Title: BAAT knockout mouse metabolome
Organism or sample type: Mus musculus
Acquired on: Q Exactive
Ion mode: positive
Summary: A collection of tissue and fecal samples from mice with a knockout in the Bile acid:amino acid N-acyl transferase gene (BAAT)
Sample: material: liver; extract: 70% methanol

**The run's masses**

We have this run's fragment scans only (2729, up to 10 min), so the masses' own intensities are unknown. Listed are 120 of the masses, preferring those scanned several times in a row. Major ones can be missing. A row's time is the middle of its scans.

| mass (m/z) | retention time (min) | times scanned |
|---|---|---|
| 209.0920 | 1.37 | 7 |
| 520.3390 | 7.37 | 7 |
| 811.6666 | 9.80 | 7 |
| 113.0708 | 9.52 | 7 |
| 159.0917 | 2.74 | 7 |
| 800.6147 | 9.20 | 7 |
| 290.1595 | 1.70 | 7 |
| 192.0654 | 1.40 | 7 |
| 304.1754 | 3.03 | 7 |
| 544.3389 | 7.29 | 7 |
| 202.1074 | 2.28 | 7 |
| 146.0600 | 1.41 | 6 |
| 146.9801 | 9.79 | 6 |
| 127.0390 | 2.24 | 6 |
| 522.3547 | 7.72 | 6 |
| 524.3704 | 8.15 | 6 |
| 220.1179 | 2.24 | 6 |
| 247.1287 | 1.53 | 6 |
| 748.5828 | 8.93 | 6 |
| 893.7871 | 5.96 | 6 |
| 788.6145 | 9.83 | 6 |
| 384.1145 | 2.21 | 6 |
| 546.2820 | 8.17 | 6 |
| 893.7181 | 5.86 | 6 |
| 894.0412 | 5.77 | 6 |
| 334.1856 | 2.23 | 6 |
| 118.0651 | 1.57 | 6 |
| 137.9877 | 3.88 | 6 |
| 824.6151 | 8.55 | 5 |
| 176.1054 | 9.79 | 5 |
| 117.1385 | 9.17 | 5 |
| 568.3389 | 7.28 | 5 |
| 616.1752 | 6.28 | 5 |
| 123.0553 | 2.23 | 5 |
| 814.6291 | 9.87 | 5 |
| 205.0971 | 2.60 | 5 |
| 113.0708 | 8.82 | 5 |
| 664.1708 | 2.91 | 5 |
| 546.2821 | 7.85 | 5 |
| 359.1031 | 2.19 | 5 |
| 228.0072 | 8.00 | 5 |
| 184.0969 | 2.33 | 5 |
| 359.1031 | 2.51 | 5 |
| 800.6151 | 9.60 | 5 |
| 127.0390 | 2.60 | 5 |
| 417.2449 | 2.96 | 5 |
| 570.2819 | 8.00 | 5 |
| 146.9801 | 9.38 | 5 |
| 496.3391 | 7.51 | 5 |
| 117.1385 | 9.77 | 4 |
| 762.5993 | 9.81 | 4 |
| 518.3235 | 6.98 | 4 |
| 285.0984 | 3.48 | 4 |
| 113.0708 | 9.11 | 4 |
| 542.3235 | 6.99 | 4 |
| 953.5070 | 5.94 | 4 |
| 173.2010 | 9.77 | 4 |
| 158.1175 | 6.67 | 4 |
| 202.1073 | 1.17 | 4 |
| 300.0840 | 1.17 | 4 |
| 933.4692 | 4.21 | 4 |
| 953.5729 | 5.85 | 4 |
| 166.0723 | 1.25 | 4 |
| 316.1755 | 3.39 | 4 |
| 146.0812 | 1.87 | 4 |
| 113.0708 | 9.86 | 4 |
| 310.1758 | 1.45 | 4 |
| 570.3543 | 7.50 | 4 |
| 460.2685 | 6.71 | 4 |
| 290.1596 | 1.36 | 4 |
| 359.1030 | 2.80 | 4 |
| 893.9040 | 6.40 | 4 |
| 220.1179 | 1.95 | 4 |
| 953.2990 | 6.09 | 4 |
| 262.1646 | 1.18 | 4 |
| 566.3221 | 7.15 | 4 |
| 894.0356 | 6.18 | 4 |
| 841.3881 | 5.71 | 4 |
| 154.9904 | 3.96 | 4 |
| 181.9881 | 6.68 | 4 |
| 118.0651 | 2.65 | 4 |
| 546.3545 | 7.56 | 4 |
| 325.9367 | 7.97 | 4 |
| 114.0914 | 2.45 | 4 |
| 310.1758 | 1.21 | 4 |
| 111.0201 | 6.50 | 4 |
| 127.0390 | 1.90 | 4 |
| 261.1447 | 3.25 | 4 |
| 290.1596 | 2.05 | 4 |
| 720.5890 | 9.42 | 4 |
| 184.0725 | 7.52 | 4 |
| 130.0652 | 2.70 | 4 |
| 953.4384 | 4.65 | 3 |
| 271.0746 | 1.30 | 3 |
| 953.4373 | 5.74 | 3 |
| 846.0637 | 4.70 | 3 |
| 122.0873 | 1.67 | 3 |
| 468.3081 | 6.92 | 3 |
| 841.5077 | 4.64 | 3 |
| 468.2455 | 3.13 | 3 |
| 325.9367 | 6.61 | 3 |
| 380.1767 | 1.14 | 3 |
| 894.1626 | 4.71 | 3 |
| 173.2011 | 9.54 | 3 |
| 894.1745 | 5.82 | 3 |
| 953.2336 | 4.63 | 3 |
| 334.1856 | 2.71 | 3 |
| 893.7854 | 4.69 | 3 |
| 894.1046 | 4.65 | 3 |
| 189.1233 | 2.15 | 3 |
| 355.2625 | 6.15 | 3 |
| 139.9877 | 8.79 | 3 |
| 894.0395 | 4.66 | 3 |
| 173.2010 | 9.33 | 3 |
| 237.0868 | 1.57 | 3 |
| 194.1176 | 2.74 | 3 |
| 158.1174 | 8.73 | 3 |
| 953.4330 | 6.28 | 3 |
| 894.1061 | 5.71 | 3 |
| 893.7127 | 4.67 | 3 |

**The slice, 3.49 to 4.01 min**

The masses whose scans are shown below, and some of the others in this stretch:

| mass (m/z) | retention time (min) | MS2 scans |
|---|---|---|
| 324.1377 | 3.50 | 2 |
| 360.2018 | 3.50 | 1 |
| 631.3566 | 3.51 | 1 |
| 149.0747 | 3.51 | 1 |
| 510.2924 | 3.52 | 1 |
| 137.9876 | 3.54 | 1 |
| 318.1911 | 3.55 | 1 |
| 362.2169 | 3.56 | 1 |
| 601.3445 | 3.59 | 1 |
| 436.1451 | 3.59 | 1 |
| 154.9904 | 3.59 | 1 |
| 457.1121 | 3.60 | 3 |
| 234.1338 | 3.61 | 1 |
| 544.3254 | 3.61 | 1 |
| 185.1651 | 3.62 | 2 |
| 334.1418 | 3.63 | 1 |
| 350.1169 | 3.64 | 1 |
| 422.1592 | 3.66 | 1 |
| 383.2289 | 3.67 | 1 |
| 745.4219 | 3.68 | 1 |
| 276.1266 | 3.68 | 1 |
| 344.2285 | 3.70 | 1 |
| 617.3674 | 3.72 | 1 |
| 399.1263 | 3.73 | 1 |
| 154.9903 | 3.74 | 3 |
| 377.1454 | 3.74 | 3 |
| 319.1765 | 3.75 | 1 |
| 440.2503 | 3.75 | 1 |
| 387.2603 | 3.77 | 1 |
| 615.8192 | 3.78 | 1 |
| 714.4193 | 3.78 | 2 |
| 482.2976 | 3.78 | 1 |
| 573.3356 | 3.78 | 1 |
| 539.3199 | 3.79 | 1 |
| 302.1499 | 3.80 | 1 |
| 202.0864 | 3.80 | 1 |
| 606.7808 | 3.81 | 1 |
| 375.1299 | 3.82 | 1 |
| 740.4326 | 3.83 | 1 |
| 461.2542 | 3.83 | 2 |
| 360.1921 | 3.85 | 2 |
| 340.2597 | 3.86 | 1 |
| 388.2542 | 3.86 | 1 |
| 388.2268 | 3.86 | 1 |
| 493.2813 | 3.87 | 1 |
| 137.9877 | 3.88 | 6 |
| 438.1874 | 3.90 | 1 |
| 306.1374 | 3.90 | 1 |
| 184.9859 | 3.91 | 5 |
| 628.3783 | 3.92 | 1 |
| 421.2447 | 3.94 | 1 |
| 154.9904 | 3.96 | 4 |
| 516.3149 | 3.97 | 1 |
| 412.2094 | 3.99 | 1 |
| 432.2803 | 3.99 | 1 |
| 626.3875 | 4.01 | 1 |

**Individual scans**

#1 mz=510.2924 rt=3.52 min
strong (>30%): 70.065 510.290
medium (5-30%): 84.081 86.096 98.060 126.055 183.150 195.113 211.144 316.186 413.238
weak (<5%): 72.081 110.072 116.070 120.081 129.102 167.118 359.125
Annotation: Tentative composition C24H45KN3O6+. Another ion of the same compound would help confirm this. Estimated probability 0.56.
Fragment ions: 70.065: C4H8N+ | 84.081: C5H10N+ | 86.096: C5H12N+ | 98.060: C5H8NO+ | 126.055: C6H8NO2+ | 183.150: C10H19N2O+ | 195.113: C10H15N2O2+ | 211.144: C11H19N2O2+ | 316.186: C14H26N3O5+ | 510.290: precursor

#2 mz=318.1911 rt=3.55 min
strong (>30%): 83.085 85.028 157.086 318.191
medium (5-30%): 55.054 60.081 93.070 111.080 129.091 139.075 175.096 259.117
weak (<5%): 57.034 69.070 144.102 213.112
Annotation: A weak lead: CAR 8:1;O2, C15H27NO6, [M+H]+. Estimated probability 0.69.
Fragment ions: 55.054: C4H7+ | 60.081: C3H10N+ | 69.070: C5H9+ | 83.085: C6H11+ | 85.028: C4H5O2+ | 93.070: C7H9+ | 111.080: C7H11O+ | 139.075: C8H11O2+ | 157.086: C8H13O3+ | 175.096: C8H15O4+ | 259.117: C12H19O6+ loss of C3H9N | 318.191: precursor

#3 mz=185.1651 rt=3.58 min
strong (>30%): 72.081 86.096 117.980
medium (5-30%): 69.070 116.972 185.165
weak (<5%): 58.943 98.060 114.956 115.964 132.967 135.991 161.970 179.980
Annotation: The ion is C10H21N2O+. Estimated probability 0.92.
Fragment ions: 69.070: C5H9+ | 72.081: C4H10N+ | 86.096: C5H12N+ loss of C5H9NO | 185.165: precursor

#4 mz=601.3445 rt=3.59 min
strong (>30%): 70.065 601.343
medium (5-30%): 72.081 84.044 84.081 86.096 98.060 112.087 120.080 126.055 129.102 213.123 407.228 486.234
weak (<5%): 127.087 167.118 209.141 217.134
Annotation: Small ions: 126.055 C6H8NO2+, 112.087 C5H10N3+, 98.060 C5H8NO+, 86.096 C5H12N+, 84.081 C5H10N+, 84.044 C4H6NO+, 72.081 C4H10N+, 70.065 C4H8N+. Often a marker: 70.065 (proline immonium); isomers are possible. Candidate ion formulas, none certain: C28H49N4O10+ 0.10. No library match.

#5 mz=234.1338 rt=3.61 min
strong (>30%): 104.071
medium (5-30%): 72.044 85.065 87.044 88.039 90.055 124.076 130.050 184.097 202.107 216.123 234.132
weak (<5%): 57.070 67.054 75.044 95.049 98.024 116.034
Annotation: Tentatively Methyl pantothenate, COC(=O)CCNC(=O)C(O)C(C)(C)CO (C10H19NO5, [M+H]+). Estimated probability 0.64. Class: Carboxylic acids and derivatives.
Structure candidates for C10H19NO5 [M+H]+, most likely first: Methyl pantothenate, COC(=O)CCNC(=O)C(O)C(C)(C)CO 64% | none of these 36%
Fragment ions: 57.070: C4H9+ | 72.044: C3H6NO+ | 85.065: C5H9O+ | 87.044: C4H7O2+ | 88.039: C3H6NO2+ | 90.055: C3H8NO2+ | 95.049: C6H7O+ | 98.024: C4H4NO2+ | 104.071: C4H10NO2+ | 116.034: C4H6NO3+ | 124.076: C7H10NO+ | 130.050: C5H8NO3+ | 184.097: C9H14NO3+ | 202.107: C9H16NO4+ loss of CH4O | 216.123: C10H18NO4+ loss of H2O | 234.132: precursor

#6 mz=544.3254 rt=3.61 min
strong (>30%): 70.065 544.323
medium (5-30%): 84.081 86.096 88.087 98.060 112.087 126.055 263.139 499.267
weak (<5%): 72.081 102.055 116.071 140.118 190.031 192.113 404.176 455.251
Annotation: Small ions: 126.055 C6H8NO2+, 112.087 C5H10N3+, 98.060 C5H8NO+, 88.087 C3H10N3+, 86.096 C5H12N+, 84.081 C5H10N+, 70.065 C4H8N+. Often a marker: 70.065 (proline immonium); isomers are possible. No formula scored well. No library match.

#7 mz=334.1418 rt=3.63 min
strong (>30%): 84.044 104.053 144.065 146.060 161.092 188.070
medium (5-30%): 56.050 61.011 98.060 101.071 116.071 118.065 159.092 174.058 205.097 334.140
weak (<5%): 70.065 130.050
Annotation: Likely formula C13H23N3O5S ([M+H]+, ion C13H24N3O5S+). Estimated probability 0.99.
Structure candidates for C13H23N3O5S [M+H]+, most likely first: COC(=O)C(CCC(N)=O)NC(=O)C(CCSC)NC(C)=O (in silico) 22% | none of these 78%
Fragment ions: 56.050: C3H6N+ | 61.011: C2H5S+ | 70.065: C4H8N+ | 84.044: C4H6NO+ | 98.060: C5H8NO+ | 101.071: C4H9N2O+ | 104.053: C4H10NS+ | 116.071: C5H10NO2+ | 118.065: C8H8N+ | 144.065: C6H10NO3+ | 146.060: C9H8NO+ | 159.092: C10H11N2+ | 161.092: C6H13N2O3+ | 174.058: C7H12NO2S+ | 188.070: C11H10NO2+ | 205.097: C11H13N2O2+ | 334.140: precursor

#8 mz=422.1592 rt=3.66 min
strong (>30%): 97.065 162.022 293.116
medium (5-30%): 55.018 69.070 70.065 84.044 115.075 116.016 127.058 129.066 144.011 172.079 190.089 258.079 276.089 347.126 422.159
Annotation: Likely formula C16H27N3O8S ([M+H]+, ion C16H28N3O8S+). Estimated probability 0.93.
Structure candidates for C16H27N3O8S [M+H]+, most likely first: CCCC(CC(=O)O)SCC(NC(=O)CCC(N)C(=O)O)C(=O)NCC(=O)O (in silico) 11% | CCC(O)C(CC=O)SCC(NC(=O)CCC(N)C(=O)O)C(=O)NCC(=O)O (in silico) 3% | none of these 86%
Fragment ions: 55.018: C3H3O+ | 69.070: C5H9+ | 70.065: C4H8N+ | 84.044: C4H6NO+ | 97.065: C6H9O+ | 115.075: C6H11O2+ | 116.016: C4H6NOS+ | 127.058: C7H11S+ | 129.066: C5H9N2O2+ | 144.011: C5H6NO2S+ | 162.022: C5H8NO3S+ | 172.079: C8H14NOS+ | 190.089: C8H16NO2S+ | 258.079: C11H16NO4S+ | 276.089: C11H18NO5S+ | 293.116: C11H21N2O5S+ | 347.126: C14H23N2O6S+ loss of C2H5NO2 | 422.159: precursor

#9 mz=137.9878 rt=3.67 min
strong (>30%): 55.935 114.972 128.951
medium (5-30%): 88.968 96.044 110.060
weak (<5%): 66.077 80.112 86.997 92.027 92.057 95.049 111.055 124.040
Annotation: Likely inorganic or metal-containing ion. Estimated probability 0.80.

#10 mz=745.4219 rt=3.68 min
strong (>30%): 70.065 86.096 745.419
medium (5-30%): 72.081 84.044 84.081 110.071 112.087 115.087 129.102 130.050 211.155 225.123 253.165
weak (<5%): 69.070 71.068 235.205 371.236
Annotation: Tentative composition C31H57N10O11+. Estimated probability 0.57.
Fragment ions: 70.065: C4H8N+ | 72.081: C4H10N+ | 84.044: C4H6NO+ | 84.081: C5H10N+ | 86.096: C5H12N+ | 110.071: C5H8N3+ | 112.087: C5H10N3+ | 115.087: C5H11N2O+ | 130.050: C5H8NO3+ | 211.155: C10H19N4O+ | 225.123: C11H17N2O3+ | 235.205: C16H27O+ | 745.419: precursor

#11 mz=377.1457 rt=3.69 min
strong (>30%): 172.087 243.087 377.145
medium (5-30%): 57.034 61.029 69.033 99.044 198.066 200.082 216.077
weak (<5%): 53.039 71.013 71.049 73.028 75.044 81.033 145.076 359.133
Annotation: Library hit: Riboflavin; C17H20N4O6; [M+H]+; Cc1cc2nc3c(=O)[nH]c(=O)nc-3n(CC(O)C(O)C(O)CO)c2cc1C.
Fragment ions: 53.039: C4H5+ | 57.034: C3H5O+ | 61.029: C2H5O2+ | 69.033: C4H5O+ | 71.013: C3H3O2+ | 71.049: C4H7O+ | 73.028: C3H5O2+ | 75.044: C3H7O2+ | 81.033: C5H5O+ | 99.044: C5H7O2+ | 172.087: C10H10N3+ | 198.066: C11H8N3O+ | 200.082: C11H10N3O+ | 216.077: C11H10N3O2+ | 243.087: C12H11N4O2+ | 359.133: C17H19N4O5+ loss of H2O | 377.145: precursor

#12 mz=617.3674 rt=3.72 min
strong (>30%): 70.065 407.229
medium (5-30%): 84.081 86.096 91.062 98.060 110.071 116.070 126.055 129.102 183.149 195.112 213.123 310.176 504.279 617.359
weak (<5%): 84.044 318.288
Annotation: Likely formula C31H48N6O7 ([M+H]+, ion C31H49N6O7+). Estimated probability 0.76.
Structure candidates for C31H48N6O7 [M+H]+, most likely first: CC(C)CC(N)C(=O)N1CCCC1C(=O)N1CCCC1C(=O)N1CCCC1C(=O)N1CCCC1C(=O)N1CCCC1C(=O)O 16% | CCC(C)C(N)C(=O)N1CCCC1C(=O)N1CCCC1C(=O)N1CCCC1C(=O)N1CCCC1C(=O)N1CCCC1C(=O)O (in silico) 9% | CCC(C)C(N)C(=O)N1CCCC1C(=O)N1CCCC1C(=O)NC(CCCCN)C(=O)NC(Cc1ccc(O)cc1)C(=O)O 4% | none of these 71%
Fragment ions: 70.065: C4H8N+ | 84.044: C4H6NO+ | 84.081: C5H10N+ | 86.096: C5H12N+ | 98.060: C5H8NO+ | 110.071: C5H8N3+ | 116.070: C5H10NO2+ | 126.055: C6H8NO2+ | 183.149: C10H19N2O+ | 195.112: C10H15N2O2+ | 213.123: C10H17N2O3+ | 310.176: C15H24N3O4+ | 407.229: C20H31N4O5+ | 617.359: precursor

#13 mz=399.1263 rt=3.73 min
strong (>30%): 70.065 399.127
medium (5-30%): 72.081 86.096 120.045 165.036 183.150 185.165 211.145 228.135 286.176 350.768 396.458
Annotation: Appears at about the same time as scan 11, and the two masses fit one molecule, C17H20N4O6, as [M+H]+ there and [M+Na]+ here. Likely Riboflavin, Cc1cc2nc3c(=O)[nH]c(=O)nc-3n(CC(O)C(O)C(O)CO)c2cc1C (C17H20N4O6, [M+Na]+). Another ion of the same compound would help confirm this. Estimated probability 0.86.
Fragment ions: 70.065: C4H8N+ | 72.081: C4H10N+ | 86.096: C5H12N+ | 120.045: C7H6NO+ | 399.127: precursor

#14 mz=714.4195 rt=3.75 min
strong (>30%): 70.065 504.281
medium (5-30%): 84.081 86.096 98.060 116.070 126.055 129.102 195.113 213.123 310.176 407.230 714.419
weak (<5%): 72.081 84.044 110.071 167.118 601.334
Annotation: Small ions: 126.055 C6H8NO2+, 116.070 C5H10NO2+, 98.060 C5H8NO+, 86.096 C5H12N+, 84.081 C5H10N+, 70.065 C4H8N+. Often a marker: 70.065 (proline immonium); isomers are possible. No formula scored well. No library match.

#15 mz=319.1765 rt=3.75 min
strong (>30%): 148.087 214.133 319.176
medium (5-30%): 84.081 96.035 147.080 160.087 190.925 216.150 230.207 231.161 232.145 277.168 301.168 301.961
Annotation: Tentative composition C16H23N4O3+. Another ion of the same compound would help confirm this. Estimated probability 0.82.
Fragment ions: 84.081: C5H10N+ | 147.080: C10H11O+ | 148.087: C8H10N3+ | 160.087: C9H10N3+ | 214.133: C13H16N3+ | 216.150: C13H18N3+ | 231.161: C13H19N4+ loss of C3H4O3 | 232.145: C13H18N3O+ loss of C3H5NO2 | 319.176: precursor

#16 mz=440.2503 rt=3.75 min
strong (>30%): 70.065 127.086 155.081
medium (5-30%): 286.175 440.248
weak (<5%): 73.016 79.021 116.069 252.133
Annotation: Likely formula C20H33N5O6 ([M+H]+, ion C20H34N5O6+). Estimated probability 0.99. Class: Polypeptides.
Structure candidates for C20H33N5O6 [M+H]+, most likely first: CCC(C)C(NC(=O)C1CCCN1C(=O)C1CCCN1C(=O)CN)C(=O)NCC(=O)O (in silico) 8% | CC(C)CC(NC(=O)C1CCCN1C(=O)C1CCCN1C(=O)CN)C(=O)NCC(=O)O (in silico) 4% | none of these 88%
Fragment ions: 70.065: C4H8N+ | 127.086: C6H11N2O+ | 155.081: C7H11N2O2+ | 286.175: C13H24N3O4+ | 440.248: precursor

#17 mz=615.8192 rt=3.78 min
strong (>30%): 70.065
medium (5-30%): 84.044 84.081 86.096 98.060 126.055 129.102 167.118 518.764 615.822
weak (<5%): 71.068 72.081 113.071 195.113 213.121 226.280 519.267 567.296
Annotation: Small ions: 126.055 C6H8NO2+, 98.060 C5H8NO+, 86.096 C5H12N+, 84.081 C5H10N+, 84.044 C4H6NO+, 70.065 C4H8N+. Often a marker: 70.065 (proline immonium); isomers are possible. No formula scored well. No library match.

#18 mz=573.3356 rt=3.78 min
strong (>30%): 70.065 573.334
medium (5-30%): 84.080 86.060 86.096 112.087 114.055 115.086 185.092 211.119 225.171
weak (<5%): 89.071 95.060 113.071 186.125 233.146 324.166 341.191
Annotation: Small ions: 115.086 C5H11N2O+, 114.055 C5H8NO2+, 113.071 C5H9N2O+, 112.087 C5H10N3+, 95.060 C5H7N2+, 89.071 C3H9N2O+, 86.096 C5H12N+, 86.060 C4H8NO+, 84.080 C5H10N+, 70.065 C4H8N+. Often a marker: 86.096 (leucine or isoleucine immonium), 70.065 (proline immonium); isomers are possible. No formula scored well. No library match.

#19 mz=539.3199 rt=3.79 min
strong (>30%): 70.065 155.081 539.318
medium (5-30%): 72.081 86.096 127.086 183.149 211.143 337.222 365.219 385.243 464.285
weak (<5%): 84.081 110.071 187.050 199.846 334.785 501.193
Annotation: Tentative composition C25H43N6O7+. Estimated probability 0.62.
Fragment ions: 70.065: C4H8N+ | 72.081: C4H10N+ | 84.081: C5H10N+ | 86.096: C5H12N+ | 110.071: C5H8N3+ | 127.086: C6H11N2O+ | 155.081: C7H11N2O2+ | 183.149: C10H19N2O+ | 211.143: C11H19N2O2+ | 365.219: C18H29N4O4+ | 385.243: C18H33N4O5+ | 464.285: C23H38N5O5+ loss of C2H5NO2 | 539.318: precursor

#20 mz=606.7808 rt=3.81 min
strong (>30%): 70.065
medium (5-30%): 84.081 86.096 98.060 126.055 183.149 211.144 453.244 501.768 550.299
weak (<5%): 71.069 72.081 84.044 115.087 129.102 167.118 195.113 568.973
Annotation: Small ions: 126.055 C6H8NO2+, 98.060 C5H8NO+, 86.096 C5H12N+, 84.081 C5H10N+, 70.065 C4H8N+. Often a marker: 70.065 (proline immonium); isomers are possible. No formula scored well. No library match.

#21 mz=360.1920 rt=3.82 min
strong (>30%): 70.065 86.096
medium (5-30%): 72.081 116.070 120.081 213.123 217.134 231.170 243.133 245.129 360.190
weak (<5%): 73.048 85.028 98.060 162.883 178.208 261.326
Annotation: Likely Phe-Pro-Pro, NC(Cc1ccccc1)C(=O)N1CCCC1C(=O)N1CCCC1C(=O)O or a close isomer (C19H25N3O4, [M+H]+). Estimated probability 0.74.
Fragment ions: 70.065: C4H8N+ | 72.081: C4H10N+ | 86.096: C5H12N+ | 98.060: C5H8NO+ | 116.070: C5H10NO2+ | 213.123: C10H17N2O3+ | 217.134: C13H17N2O+ | 243.133: C11H19N2O4+ | 245.129: C14H17N2O2+ | 360.190: precursor

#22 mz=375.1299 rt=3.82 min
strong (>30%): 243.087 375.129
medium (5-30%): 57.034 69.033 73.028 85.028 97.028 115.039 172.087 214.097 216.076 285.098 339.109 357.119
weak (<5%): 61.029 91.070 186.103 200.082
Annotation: Likely formula C17H18N4O6 ([M+H]+, ion C17H19N4O6+). Estimated probability 0.98. Class: Pteridines and derivatives.
Fragment ions: 57.034: C3H5O+ | 61.029: C2H5O2+ | 69.033: C4H5O+ | 73.028: C3H5O2+ | 85.028: C4H5O2+ | 97.028: C5H5O2+ | 115.039: C5H7O3+ | 172.087: C10H10N3+ | 186.103: C11H12N3+ | 200.082: C11H10N3O+ | 214.097: C12H12N3O+ | 216.076: C11H10N3O2+ | 243.087: C12H11N4O2+ | 285.098: C14H13N4O3+ loss of C3H6O3 | 339.109: C17H15N4O4+ loss of 2 H2O | 357.119: C17H17N4O5+ loss of H2O | 375.129: precursor

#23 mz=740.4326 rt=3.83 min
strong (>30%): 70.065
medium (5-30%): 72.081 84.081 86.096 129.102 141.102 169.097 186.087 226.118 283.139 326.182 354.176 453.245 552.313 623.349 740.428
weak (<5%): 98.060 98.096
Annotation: Tentative composition C38H58N7O8+. Another ion of the same compound would help confirm this. Estimated probability 0.64.
Fragment ions: 70.065: C4H8N+ | 72.081: C4H10N+ | 84.081: C5H10N+ | 86.096: C5H12N+ | 98.060: C5H8NO+ | 98.096: C6H12N+ | 141.102: C7H13N2O+ | 169.097: C8H13N2O2+ | 186.087: C7H12N3O3+ | 226.118: C10H16N3O3+ | 354.176: C15H24N5O5+ | 453.245: C20H33N6O6+ | 552.313: C25H42N7O7+ | 740.428: precursor

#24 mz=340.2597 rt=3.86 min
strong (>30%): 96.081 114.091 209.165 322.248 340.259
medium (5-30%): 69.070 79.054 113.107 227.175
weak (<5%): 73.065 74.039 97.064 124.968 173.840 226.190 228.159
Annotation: Likely O=C1CCCCCNC(=O)CCCCCNC(=O)CCCCCN1 (C18H33N3O3, [M+H]+). Estimated probability 0.75.
Structure candidates for C18H33N3O3 [M+H]+, most likely first: O=C1CCCCCNC(=O)CCCCCNC(=O)CCCCCN1 75% | none of these 25%
Fragment ions: 69.070: C5H9+ | 79.054: C6H7+ | 96.081: C6H10N+ | 97.064: C6H9O+ | 113.107: C6H13N2+ | 114.091: C6H12NO+ | 209.165: C12H21N2O+ | 227.175: C12H23N2O2+ | 322.248: C18H32N3O2+ loss of H2O | 340.259: precursor

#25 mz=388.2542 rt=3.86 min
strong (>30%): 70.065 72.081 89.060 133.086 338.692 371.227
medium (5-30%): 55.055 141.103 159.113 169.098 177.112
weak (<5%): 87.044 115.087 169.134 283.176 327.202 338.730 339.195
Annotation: Tentative composition C16H38NO9+. Estimated probability 0.80.
Fragment ions: 55.055: C4H7+ | 89.060: C4H9O2+ | 133.086: C6H13O3+ | 177.112: C8H17O4+ | 371.227: C16H35O9+ loss of NH3

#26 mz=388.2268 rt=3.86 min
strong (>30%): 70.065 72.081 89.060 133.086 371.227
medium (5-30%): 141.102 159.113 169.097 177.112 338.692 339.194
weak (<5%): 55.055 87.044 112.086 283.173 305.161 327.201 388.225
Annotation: Small ions: 169.097 C8H13N2O2+, 159.113 C7H15N2O2+, 141.102 C7H13N2O+, 133.086 C6H13O3+, 89.060 C4H9O2+, 72.081 C4H10N+, 70.065 C4H8N+. Often a marker: 133.086 (polyethylene glycol unit), 89.060 (polyethylene glycol unit), 70.065 (proline immonium); isomers are possible. No formula scored well. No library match.

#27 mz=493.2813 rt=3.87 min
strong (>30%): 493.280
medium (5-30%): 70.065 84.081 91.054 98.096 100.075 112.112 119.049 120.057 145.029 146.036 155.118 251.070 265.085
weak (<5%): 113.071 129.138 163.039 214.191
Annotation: Tentative composition C28H37N4O4+. Estimated probability 0.77.
Fragment ions: 70.065: C4H8N+ | 84.081: C5H10N+ | 91.054: C7H7+ | 98.096: C6H12N+ | 100.075: C5H10NO+ | 112.112: C7H14N+ | 113.071: C5H9N2O+ | 119.049: C8H7O+ | 120.057: C8H8O+• | 129.138: C7H17N2+ | 145.029: C9H5O2+ | 146.036: C9H6O2+• | 155.118: C8H15N2O+ | 163.039: C9H7O3+ | 214.191: C11H24N3O+ | 251.070: C16H11O3+ | 265.085: C17H13O3+ | 493.280: precursor

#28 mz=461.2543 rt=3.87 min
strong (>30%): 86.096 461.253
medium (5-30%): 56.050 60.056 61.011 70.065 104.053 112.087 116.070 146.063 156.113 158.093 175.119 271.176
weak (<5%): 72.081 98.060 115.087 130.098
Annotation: Likely formula C19H36N6O5S ([M+H]+, ion C19H37N6O5S+). Estimated probability 0.85.
Fragment ions: 56.050: C3H6N+ | 61.011: C2H5S+ | 70.065: C4H8N+ | 72.081: C4H10N+ | 86.096: C5H12N+ | 98.060: C5H8NO+ | 104.053: C4H10NS+ | 112.087: C5H10N3+ | 115.087: C5H11N2O+ | 116.070: C5H10NO2+ | 130.098: C5H12N3O+ | 146.063: C6H12NOS+ | 156.113: C7H14N3O+ | 158.093: C6H12N3O2+ | 175.119: C6H15N4O2+ | 271.176: C12H23N4O3+ | 461.253: precursor

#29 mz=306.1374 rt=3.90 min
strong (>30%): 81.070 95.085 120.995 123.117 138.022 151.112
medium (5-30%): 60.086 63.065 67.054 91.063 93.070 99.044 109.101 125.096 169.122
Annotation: The ion is C13H24NO5S+. Estimated probability 0.97.
Fragment ions: 67.054: C5H7+ | 81.070: C6H9+ | 93.070: C7H9+ | 95.085: C7H11+ | 99.044: C5H7O2+ | 109.101: C8H13+ | 120.995: C3H5O3S+ | 123.117: C9H15+ | 125.096: C8H13O+ | 138.022: C3H8NO3S+ | 151.112: C10H15O+ | 169.122: C10H17O2+

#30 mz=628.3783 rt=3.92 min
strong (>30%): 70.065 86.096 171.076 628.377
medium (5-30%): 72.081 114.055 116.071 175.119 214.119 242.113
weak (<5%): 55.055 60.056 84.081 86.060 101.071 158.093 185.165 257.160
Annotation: Small ions: 171.076 C7H11N2O3+, 116.071 C5H10NO2+, 114.055 C5H8NO2+, 101.071 C4H9N2O+, 86.096 C5H12N+, 86.060 C4H8NO+, 84.081 C5H10N+, 72.081 C4H10N+, 70.065 C4H8N+, 55.055 C4H7+. Often a marker: 86.096 (leucine or isoleucine immonium), 70.065 (proline immonium); isomers are possible. Candidate ion formulas, none certain: C31H54N3O10+ 0.17. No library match.

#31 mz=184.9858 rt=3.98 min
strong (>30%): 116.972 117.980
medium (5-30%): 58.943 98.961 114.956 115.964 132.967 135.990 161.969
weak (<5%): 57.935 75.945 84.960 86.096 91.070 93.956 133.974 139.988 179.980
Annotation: Likely inorganic or metal-containing ion. Estimated probability 0.80.

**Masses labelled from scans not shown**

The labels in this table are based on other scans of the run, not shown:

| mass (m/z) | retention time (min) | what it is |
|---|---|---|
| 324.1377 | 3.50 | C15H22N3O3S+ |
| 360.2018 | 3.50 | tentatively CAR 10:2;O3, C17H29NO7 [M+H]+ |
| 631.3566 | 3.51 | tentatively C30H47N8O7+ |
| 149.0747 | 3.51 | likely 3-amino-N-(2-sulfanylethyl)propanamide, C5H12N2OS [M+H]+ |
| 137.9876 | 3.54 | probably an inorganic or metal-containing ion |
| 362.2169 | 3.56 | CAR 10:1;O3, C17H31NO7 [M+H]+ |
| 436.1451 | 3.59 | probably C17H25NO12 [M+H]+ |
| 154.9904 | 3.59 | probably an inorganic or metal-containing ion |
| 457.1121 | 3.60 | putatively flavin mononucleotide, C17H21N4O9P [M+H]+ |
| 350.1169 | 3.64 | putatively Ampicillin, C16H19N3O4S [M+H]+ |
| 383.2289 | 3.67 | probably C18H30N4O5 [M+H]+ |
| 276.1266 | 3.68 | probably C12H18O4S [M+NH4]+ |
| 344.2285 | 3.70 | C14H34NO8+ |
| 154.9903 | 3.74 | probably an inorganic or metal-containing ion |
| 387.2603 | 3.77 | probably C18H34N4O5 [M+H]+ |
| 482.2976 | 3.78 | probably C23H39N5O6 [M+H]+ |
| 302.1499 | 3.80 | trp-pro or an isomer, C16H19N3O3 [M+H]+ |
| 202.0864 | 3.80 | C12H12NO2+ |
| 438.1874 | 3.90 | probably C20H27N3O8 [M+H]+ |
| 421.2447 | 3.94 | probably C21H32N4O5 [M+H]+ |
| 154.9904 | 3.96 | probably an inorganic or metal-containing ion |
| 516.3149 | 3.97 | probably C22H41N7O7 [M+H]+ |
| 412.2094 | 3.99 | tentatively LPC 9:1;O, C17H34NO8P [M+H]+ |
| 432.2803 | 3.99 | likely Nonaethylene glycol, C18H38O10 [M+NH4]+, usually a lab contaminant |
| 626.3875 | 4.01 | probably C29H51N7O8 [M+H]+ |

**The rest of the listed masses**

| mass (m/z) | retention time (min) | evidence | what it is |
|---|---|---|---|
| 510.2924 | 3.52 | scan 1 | tentatively C24H45KN3O6+ |
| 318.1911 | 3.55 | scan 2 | tentatively CAR 8:1;O2, C15H27NO6 [M+H]+ |
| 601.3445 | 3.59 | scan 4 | unknown |
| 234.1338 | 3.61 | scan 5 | tentatively Methyl pantothenate, C10H19NO5 [M+H]+ |
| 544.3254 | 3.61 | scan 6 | unknown |
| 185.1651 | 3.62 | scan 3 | C10H21N2O+ |
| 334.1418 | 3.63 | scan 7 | probably C13H23N3O5S [M+H]+ |
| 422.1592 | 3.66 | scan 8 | probably C16H27N3O8S [M+H]+ |
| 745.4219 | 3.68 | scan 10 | tentatively C31H57N10O11+ |
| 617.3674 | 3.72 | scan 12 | probably C31H48N6O7 [M+H]+ |
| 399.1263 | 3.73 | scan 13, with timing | probably [M+Na]+ of the molecule that gives 377.1454 (putatively Riboflavin) |
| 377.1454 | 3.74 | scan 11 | putatively Riboflavin, C17H20N4O6 [M+H]+ |
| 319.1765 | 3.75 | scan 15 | tentatively C16H23N4O3+ |
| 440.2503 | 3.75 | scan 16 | probably C20H33N5O6 [M+H]+ |
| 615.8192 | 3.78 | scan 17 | unknown |
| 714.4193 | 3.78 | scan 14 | unknown |
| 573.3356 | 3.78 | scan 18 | unknown |
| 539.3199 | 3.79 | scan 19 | tentatively C25H43N6O7+ |
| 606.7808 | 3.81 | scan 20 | unknown |
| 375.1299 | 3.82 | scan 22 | probably C17H18N4O6 [M+H]+ |
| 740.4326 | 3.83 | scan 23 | tentatively C38H58N7O8+ |
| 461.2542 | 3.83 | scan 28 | probably C19H36N6O5S [M+H]+ |
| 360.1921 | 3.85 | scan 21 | likely Phe-Pro-Pro or an isomer, C19H25N3O4 [M+H]+ |
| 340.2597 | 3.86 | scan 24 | likely O=C1CCCCCNC(=O)CCCCCNC(=O)CCCCCN1, C18H33N3O3 [M+H]+, usually a lab contaminant |
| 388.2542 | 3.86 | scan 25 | tentatively C16H38NO9+ |
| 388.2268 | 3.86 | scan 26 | unknown |
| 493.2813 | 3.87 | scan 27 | tentatively C28H37N4O4+ |
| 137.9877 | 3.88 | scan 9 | probably an inorganic or metal-containing ion |
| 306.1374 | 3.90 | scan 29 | C13H24NO5S+ |
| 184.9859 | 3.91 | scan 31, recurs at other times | probably an inorganic or metal-containing ion (perhaps background, or a peak's tail) |
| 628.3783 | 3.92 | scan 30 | unknown |

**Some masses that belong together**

- At 3.74 min, 2 masses probably come from one molecule, putatively Riboflavin (C17H20N4O6): 377.1454 [M+H]+ and 399.1263 [M+Na]+.